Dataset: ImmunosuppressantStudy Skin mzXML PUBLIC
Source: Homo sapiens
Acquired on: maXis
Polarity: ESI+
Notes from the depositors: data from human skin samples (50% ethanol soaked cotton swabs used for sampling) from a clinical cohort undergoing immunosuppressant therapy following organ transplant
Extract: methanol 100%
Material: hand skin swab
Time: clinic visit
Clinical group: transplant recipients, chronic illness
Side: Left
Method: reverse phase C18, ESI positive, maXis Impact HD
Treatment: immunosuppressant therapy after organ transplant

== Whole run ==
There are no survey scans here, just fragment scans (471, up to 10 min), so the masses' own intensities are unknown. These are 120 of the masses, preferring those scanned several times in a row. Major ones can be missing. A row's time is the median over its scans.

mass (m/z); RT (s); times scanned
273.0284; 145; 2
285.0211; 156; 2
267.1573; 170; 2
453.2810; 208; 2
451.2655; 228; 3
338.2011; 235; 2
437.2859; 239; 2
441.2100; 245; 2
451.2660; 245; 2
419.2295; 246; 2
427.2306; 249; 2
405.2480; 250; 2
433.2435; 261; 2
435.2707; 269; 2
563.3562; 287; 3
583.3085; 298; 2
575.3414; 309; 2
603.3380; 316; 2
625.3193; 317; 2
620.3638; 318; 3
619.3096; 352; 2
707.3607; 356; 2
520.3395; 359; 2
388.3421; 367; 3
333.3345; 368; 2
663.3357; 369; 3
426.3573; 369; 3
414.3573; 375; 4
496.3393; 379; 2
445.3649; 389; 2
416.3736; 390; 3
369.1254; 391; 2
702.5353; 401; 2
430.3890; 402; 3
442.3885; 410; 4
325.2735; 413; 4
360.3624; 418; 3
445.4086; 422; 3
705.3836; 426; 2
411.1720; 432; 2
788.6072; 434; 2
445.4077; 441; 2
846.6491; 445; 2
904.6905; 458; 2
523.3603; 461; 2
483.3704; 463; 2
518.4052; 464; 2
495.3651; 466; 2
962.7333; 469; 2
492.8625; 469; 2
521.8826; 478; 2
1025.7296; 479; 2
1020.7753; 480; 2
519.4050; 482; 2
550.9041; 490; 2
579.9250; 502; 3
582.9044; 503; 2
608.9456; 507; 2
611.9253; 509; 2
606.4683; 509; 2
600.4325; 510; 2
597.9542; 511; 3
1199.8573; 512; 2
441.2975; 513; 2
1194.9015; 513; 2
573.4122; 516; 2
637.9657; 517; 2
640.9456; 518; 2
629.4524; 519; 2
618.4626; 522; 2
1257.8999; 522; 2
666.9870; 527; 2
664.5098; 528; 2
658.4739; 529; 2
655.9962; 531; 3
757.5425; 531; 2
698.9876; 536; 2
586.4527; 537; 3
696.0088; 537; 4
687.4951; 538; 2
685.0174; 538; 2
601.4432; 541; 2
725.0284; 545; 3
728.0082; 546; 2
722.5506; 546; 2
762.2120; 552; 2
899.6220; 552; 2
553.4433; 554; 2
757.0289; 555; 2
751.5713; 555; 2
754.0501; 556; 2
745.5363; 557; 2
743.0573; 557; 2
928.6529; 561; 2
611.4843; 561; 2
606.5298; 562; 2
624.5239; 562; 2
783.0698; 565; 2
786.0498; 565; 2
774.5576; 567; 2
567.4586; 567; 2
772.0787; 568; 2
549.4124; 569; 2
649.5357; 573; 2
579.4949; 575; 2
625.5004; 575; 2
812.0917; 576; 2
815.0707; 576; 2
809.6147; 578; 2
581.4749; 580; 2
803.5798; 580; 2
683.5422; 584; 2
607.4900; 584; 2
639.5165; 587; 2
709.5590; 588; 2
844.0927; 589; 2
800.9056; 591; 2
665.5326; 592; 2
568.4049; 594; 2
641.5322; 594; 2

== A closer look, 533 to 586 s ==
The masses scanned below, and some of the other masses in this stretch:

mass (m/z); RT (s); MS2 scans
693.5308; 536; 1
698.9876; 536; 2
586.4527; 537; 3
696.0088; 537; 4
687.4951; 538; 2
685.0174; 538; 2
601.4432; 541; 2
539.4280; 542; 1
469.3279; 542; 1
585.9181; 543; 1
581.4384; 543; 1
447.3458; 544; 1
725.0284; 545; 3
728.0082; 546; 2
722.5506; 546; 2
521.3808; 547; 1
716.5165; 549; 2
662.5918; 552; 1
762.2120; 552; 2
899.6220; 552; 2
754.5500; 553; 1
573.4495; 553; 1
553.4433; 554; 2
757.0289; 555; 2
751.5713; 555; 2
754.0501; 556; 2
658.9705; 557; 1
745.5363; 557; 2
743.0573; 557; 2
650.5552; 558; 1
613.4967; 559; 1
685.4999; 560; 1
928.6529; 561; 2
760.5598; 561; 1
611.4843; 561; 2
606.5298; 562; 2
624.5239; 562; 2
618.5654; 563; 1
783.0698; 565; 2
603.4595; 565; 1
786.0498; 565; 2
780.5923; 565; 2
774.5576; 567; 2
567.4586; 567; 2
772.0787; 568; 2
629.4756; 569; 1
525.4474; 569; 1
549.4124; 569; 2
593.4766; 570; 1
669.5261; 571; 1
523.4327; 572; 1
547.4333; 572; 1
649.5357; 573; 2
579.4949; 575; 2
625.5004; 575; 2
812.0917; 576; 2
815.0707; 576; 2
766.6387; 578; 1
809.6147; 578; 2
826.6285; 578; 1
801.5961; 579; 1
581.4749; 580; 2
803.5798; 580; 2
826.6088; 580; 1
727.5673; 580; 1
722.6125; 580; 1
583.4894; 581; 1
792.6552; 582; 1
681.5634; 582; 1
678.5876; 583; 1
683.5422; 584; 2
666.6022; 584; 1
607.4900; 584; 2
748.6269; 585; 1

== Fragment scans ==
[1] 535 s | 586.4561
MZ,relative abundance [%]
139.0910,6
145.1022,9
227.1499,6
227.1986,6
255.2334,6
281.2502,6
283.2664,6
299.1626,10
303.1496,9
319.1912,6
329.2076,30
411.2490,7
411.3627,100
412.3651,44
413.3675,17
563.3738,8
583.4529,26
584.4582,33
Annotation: Small ions: 145.1022 C11H13+. No formula scored well. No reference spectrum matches.

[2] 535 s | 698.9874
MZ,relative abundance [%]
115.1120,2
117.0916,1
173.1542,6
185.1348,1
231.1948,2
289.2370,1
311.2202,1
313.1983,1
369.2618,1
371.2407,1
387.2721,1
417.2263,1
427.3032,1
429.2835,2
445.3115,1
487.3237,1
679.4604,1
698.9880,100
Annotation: Small ions: 173.1542 C10H21O2+, 117.0916 C6H13O2+. No formula scored well. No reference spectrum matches.

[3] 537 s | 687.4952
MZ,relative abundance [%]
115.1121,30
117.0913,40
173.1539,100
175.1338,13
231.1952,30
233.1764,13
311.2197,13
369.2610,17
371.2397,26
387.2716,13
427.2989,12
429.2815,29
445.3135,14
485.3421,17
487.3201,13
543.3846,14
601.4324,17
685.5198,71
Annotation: Small ions: 117.0913 C6H13O2+, 115.1121 C7H15O+. No formula scored well. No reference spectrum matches.

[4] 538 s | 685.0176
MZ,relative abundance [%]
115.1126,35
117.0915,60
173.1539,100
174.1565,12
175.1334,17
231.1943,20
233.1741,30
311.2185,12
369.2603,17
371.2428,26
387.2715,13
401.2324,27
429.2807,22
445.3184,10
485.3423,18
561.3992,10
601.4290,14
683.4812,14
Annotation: Small ions: 117.0915 C6H13O2+, 115.1126 C7H15O+. No formula scored well. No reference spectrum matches.

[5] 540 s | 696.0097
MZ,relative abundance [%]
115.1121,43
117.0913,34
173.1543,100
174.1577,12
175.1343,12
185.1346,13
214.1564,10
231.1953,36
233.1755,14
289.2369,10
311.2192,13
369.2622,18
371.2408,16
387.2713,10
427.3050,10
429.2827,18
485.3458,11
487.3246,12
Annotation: Small ions: 173.1543 C10H21O2+, 115.1121 C7H15O+. No formula scored well. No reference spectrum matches.

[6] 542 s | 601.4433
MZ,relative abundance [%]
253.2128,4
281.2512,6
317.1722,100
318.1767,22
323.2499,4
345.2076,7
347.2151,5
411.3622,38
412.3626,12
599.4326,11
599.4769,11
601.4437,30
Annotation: Tentative composition C37H61O6+. A better scan would help confirm this.

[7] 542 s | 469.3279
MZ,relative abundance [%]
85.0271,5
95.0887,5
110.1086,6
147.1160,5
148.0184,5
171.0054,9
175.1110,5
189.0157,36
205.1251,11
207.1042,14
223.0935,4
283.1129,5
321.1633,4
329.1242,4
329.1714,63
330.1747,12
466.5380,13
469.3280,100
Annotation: Tentatively Didecyl phthalate, CCCCCCCCCCOC(=O)c1ccccc1C(=O)OCCCCCCCCCC or a related isomer (C28H46O4, [M+Na]+). Likely class: Benzene and substituted derivatives.
Chance of each structure for C28H46O4 [M+Na]+:
Didecyl phthalate, CCCCCCCCCCOC(=O)c1ccccc1C(=O)OCCCCCCCCCC (21%)
bis(5-methyl-2-propan-2-ylhexyl) benzene-1,2-dicarboxylate, CC(C)CCC(COC(=O)c1ccccc1C(=O)OCC(CCC(C)C)C(C)C)C(C)C (6%)
bis(2-propylheptyl) benzene-1,2-dicarboxylate, CCCCCC(CCC)COC(=O)c1ccccc1C(=O)OCC(CCC)CCCCC (6%)
didecan-2-yl benzene-1,2-dicarboxylate, CCCCCCCCC(C)OC(=O)c1ccccc1C(=O)OC(C)CCCCCCCC (4%)
other (63%)
Peak assignments:
147.1160: C11H15+
175.1110: C12H15O+
189.0157: C8H6NaO4+
223.0935: C10H16NaO4+
329.1714: C18H26NaO4+ (loss of C10H20)
469.3280: C28H46NaO4+ precursor

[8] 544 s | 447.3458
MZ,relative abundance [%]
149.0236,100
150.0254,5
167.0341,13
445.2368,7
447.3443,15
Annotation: Comes out with scan 7, and the two masses fit one molecule, C28H46O4, as [M+Na]+ there and [M+H]+ here. So this ion is probably C28H47O4+.
Chance of each structure for C28H46O4 [M+H]+:
bis(2-propylheptyl) benzene-1,2-dicarboxylate, CCCCCC(CCC)COC(=O)c1ccccc1C(=O)OCC(CCC)CCCCC (8%)
Didecyl phthalate, CCCCCCCCCCOC(=O)c1ccccc1C(=O)OCCCCCCCCCC (5%)
2-O-dodecyl 1-O-octyl benzene-1,2-dicarboxylate, CCCCCCCCCCCCOC(=O)c1ccccc1C(=O)OCCCCCCCC (4%)
2-O-decan-4-yl 1-O-decyl benzene-1,2-dicarboxylate, CCCCCCCCCCOC(=O)c1ccccc1C(=O)OC(CCC)CCCCCC (4%)
other (79%)
Peak assignments:
149.0236: C8H5O3+
167.0341: C8H7O4+
447.3443: C28H47O4+ precursor

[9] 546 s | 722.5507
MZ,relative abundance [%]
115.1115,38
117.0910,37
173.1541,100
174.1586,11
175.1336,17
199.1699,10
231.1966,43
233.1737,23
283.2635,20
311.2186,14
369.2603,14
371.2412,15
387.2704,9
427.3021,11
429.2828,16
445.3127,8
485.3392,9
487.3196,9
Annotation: Small ions: 173.1541 C10H21O2+. Tentative formulas, best first: C37H76N3O10+, score 0.15. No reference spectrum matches.

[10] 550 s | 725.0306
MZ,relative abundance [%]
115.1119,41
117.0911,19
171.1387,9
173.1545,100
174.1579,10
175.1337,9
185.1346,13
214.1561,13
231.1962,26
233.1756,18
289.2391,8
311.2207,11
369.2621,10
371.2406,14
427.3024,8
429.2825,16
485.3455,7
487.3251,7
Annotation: Small ions: 173.1545 C10H21O2+, 171.1387 C10H19O2+. No formula scored well. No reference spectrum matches.

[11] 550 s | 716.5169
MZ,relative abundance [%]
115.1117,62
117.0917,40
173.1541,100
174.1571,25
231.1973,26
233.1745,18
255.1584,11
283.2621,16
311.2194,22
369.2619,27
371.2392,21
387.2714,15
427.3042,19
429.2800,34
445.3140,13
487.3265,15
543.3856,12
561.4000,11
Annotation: Small ions: 173.1541 C10H21O2+, 117.0917 C6H13O2+. No formula scored well. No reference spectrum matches.

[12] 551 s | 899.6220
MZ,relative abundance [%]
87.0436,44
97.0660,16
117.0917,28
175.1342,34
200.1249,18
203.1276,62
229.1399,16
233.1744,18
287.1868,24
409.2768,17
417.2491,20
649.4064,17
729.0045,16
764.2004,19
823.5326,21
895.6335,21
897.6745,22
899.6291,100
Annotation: Small ions: 117.0917 C6H13O2+, 87.0436 C4H7O2+. No formula scored well. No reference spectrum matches.

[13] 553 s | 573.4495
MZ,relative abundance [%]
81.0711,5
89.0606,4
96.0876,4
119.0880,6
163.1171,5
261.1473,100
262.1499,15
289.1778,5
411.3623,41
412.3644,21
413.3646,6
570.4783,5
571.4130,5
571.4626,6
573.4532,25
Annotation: Tentative composition C36H61O5+. A better scan would help confirm this.
Peak assignments:
261.1473: C16H21O3+
411.3623: C29H47O+ (loss of C7H14O4)
573.4532: C36H61O5+ precursor

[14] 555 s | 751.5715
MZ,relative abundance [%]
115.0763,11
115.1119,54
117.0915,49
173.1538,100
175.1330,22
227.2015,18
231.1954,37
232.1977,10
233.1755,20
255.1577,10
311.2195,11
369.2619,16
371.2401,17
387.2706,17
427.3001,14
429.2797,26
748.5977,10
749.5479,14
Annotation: Small ions: 117.0915 C6H13O2+, 115.0763 C6H11O2+. No formula scored well. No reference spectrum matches.

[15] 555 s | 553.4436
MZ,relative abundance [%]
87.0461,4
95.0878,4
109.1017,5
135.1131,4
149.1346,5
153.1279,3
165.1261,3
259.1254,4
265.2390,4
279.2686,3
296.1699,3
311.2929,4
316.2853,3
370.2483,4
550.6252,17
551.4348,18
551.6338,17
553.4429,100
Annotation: Small ions: 153.1279 C10H17O+, 109.1017 C8H13+. No formula scored well. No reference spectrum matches.

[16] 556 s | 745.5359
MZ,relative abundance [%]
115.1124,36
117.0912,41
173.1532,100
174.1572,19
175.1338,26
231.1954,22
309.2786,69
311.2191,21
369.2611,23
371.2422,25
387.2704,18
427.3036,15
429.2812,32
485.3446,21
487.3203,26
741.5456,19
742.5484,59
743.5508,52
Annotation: Small ions: 115.1124 C7H15O+. No formula scored well. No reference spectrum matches.

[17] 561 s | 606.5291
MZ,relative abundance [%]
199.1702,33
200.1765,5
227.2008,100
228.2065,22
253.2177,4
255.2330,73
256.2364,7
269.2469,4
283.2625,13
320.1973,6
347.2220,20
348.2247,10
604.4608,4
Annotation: Tentative formulas, best first: C34H72NO7+, score 0.31. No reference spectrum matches.

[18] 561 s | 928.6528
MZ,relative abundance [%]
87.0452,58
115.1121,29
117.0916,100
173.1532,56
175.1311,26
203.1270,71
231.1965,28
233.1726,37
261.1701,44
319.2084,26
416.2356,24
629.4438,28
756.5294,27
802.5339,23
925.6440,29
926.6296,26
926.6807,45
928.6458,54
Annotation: Small ions: 117.0916 C6H13O2+, 115.1121 C7H15O+. No formula scored well. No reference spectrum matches.

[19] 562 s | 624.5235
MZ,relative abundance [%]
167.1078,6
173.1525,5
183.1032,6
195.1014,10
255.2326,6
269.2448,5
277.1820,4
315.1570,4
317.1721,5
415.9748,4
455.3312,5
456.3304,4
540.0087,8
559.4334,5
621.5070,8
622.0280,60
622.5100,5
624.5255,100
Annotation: Tentative composition C37H70NO6+. A better scan would help confirm this.

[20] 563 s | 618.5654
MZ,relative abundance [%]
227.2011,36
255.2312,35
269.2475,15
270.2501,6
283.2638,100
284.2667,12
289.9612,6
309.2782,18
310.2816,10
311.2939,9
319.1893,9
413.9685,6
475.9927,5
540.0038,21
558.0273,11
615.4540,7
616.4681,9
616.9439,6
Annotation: Ion C36H76NO6+, likely [M+NH4]+ of C36H72O6; structure open. A better scan would help confirm this.
Chance of each structure for C36H72O6 [M+NH4]+:
2-[2-[2-(2-dodecoxyethoxy)ethoxy]ethoxy]ethyl hexadecanoate, CCCCCCCCCCCCCCCC(=O)OCCOCCOCCOCCOCCCCCCCCCCCC (19%)
CCCCCCCCCCCCCCCCCCCCCCCCCCCC(=O)OCCOCCOCCOCCO (in silico) (7%)
other (74%)
Peak assignments:
227.2011: C14H27O2+
255.2312: C16H31O2+
269.2475: C17H33O2+
283.2638: C18H35O2+
309.2782: C20H37O2+
311.2939: C20H39O2+

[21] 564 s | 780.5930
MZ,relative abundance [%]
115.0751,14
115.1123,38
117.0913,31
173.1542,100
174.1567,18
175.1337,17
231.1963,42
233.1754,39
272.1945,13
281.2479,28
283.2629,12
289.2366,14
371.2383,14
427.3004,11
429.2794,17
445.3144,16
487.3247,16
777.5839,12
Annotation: Small ions: 173.1542 C10H21O2+, 117.0913 C6H13O2+, 115.1123 C7H15O+. No formula scored well. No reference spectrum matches.

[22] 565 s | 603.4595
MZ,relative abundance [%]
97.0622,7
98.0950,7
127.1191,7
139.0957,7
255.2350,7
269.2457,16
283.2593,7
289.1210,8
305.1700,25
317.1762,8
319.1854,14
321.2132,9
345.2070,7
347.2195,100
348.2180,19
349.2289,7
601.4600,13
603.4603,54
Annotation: Tentative composition C35H64NaO6+.
Peak assignments:
97.0622: C4H10NaO+
347.2195: C19H32NaO4+
603.4603: C35H64NaO6+ precursor

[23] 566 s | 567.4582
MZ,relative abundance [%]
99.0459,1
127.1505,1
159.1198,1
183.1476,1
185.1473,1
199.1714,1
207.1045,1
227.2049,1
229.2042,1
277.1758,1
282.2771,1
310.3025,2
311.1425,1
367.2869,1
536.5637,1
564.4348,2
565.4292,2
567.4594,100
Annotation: Tentative composition C32H64NaO6+. This ion alone may not settle the call.

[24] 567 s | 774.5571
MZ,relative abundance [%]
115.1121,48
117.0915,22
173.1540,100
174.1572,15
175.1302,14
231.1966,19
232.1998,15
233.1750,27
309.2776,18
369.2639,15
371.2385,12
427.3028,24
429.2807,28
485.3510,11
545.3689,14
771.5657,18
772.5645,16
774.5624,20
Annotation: Small ions: 117.0915 C6H13O2+, 115.1121 C7H15O+. No formula scored well. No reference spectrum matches.

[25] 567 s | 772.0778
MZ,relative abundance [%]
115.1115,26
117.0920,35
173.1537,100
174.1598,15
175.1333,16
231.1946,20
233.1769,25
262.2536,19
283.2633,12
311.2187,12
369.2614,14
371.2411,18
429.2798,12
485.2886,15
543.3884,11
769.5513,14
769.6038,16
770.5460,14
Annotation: Small ions: 117.0920 C6H13O2+. No formula scored well. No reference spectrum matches.

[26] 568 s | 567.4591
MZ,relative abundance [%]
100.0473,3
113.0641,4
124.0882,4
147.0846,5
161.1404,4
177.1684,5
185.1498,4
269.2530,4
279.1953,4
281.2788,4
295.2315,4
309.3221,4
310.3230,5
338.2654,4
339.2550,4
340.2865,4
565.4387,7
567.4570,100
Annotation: Tentative composition C32H64NaO6+. This ion alone may not settle the call.

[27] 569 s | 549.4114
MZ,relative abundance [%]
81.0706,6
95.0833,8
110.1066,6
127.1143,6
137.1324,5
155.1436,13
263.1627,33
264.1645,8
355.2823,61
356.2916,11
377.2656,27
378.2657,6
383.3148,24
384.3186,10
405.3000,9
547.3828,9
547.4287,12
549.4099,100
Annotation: Tentative composition C31H58NaO6+.
Peak assignments:
81.0706: C6H9+
137.1324: C10H17+
155.1436: C10H19O+
377.2656: C21H38NaO4+ (loss of C10H20O2)
405.3000: C23H42NaO4+ (loss of C8H16O2)
549.4099: C31H58NaO6+ precursor

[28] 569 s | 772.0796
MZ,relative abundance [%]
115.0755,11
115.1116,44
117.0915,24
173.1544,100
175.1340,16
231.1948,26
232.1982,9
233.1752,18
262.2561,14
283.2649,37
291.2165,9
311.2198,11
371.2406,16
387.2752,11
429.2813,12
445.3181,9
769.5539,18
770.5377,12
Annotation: Small ions: 173.1544 C10H21O2+, 117.0915 C6H13O2+. No formula scored well. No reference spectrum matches.

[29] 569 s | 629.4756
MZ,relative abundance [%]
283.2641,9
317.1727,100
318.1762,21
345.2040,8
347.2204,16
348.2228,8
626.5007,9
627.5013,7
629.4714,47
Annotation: Tentative composition C37H66NaO6+. This ion alone may not settle the call.
Peak assignments:
283.2641: C18H35O2+
317.1727: C17H26NaO4+
629.4714: C37H66NaO6+ precursor

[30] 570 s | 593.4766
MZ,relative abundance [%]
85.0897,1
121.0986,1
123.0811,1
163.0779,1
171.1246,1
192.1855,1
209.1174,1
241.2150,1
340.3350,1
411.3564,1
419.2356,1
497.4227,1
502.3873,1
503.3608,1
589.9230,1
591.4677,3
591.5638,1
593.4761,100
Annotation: Tentative composition C36H65O6+.

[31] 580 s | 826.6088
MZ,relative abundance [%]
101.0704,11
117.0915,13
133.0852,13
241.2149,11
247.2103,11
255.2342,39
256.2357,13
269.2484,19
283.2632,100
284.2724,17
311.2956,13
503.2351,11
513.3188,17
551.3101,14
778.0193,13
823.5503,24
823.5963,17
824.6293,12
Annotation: Small ions: 117.0915 C6H13O2+, 101.0704 C4H9N2O+. No formula scored well. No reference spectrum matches.

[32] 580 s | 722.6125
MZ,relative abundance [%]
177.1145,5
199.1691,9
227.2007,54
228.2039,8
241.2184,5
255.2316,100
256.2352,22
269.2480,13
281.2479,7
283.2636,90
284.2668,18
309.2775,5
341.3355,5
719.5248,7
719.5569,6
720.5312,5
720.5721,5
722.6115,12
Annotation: Tentative formulas, best first: C40H84NO9+, score 0.25. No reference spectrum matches.

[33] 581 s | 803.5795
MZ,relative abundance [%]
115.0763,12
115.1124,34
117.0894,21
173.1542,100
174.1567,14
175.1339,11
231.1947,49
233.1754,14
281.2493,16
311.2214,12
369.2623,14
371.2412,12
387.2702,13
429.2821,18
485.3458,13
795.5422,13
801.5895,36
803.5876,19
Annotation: Small ions: 173.1542 C10H21O2+, 115.1124 C7H15O+, 115.0763 C6H11O2+. No formula scored well. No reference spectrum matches.

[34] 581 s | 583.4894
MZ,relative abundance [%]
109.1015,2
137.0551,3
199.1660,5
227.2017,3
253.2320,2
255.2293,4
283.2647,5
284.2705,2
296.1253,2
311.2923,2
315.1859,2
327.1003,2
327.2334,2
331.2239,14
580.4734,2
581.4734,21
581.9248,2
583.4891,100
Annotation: Small ions: 109.1015 C8H13+. No formula scored well. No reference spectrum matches.

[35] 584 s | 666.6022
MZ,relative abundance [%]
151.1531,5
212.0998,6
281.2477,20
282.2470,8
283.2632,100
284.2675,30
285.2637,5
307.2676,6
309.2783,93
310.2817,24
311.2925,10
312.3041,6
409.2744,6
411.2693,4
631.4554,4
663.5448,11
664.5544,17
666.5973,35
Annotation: Tentative composition C41H80NO5+. A better scan would help confirm this.
Peak assignments:
281.2477: C18H33O2+
283.2632: C18H35O2+
309.2783: C20H37O2+
311.2925: C20H39O2+
666.5973: C41H80NO5+ precursor

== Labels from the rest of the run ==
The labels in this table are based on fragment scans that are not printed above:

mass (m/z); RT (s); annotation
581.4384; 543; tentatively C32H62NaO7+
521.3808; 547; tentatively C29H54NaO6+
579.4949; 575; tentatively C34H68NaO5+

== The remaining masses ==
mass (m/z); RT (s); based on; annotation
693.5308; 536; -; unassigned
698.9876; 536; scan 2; unassigned
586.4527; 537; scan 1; unassigned
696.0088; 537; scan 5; unassigned
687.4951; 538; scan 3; unassigned
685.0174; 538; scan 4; unassigned
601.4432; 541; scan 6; tentatively C37H61O6+
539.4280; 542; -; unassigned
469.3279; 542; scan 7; tentatively Didecyl phthalate or an isomer, C28H46O4 [M+Na]+, usually a lab contaminant
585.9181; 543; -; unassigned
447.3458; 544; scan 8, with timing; probably [M+H]+ of the molecule that gives 469.3279 (tentatively Didecyl phthalate or an isomer), usually a lab contaminant
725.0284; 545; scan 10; unassigned
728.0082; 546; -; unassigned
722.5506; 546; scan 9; unassigned
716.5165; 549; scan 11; unassigned
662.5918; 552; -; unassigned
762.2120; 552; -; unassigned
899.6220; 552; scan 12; unassigned
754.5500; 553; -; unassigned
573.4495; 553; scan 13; tentatively C36H61O5+
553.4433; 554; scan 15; unassigned
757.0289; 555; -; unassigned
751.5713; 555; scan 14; unassigned
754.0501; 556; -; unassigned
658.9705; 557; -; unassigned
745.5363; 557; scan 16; unassigned
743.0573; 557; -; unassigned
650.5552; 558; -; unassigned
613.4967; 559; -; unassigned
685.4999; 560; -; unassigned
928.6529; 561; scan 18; unassigned
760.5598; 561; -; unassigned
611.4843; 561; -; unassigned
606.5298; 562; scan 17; unassigned
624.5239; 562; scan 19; tentatively C37H70NO6+
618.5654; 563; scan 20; probably C36H72O6 [M+NH4]+
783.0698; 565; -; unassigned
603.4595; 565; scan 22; tentatively C35H64NaO6+
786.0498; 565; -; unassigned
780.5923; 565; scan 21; unassigned
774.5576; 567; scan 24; unassigned
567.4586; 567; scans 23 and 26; tentatively C32H64NaO6+
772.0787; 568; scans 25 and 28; unassigned
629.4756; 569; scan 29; tentatively C37H66NaO6+
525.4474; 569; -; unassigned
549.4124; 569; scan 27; tentatively C31H58NaO6+
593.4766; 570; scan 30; tentatively C36H65O6+
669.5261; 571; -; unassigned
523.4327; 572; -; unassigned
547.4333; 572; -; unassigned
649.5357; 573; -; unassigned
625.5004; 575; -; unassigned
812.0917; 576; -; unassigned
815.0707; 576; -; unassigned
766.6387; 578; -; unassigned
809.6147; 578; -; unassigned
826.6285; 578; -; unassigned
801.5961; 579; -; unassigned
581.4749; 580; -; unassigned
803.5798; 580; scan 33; unassigned
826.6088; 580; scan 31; unassigned
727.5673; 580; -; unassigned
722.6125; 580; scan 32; unassigned
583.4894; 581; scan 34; unassigned
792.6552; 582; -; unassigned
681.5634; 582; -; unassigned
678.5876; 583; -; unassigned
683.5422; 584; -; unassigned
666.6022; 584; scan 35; tentatively C41H80NO5+
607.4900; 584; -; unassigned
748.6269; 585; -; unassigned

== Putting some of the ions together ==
- At 542 s, 2 masses probably come from one molecule, tentatively Didecyl phthalate or an isomer (C28H46O4), usually a lab contaminant: 469.3279 [M+Na]+ and 447.3458 [M+H]+.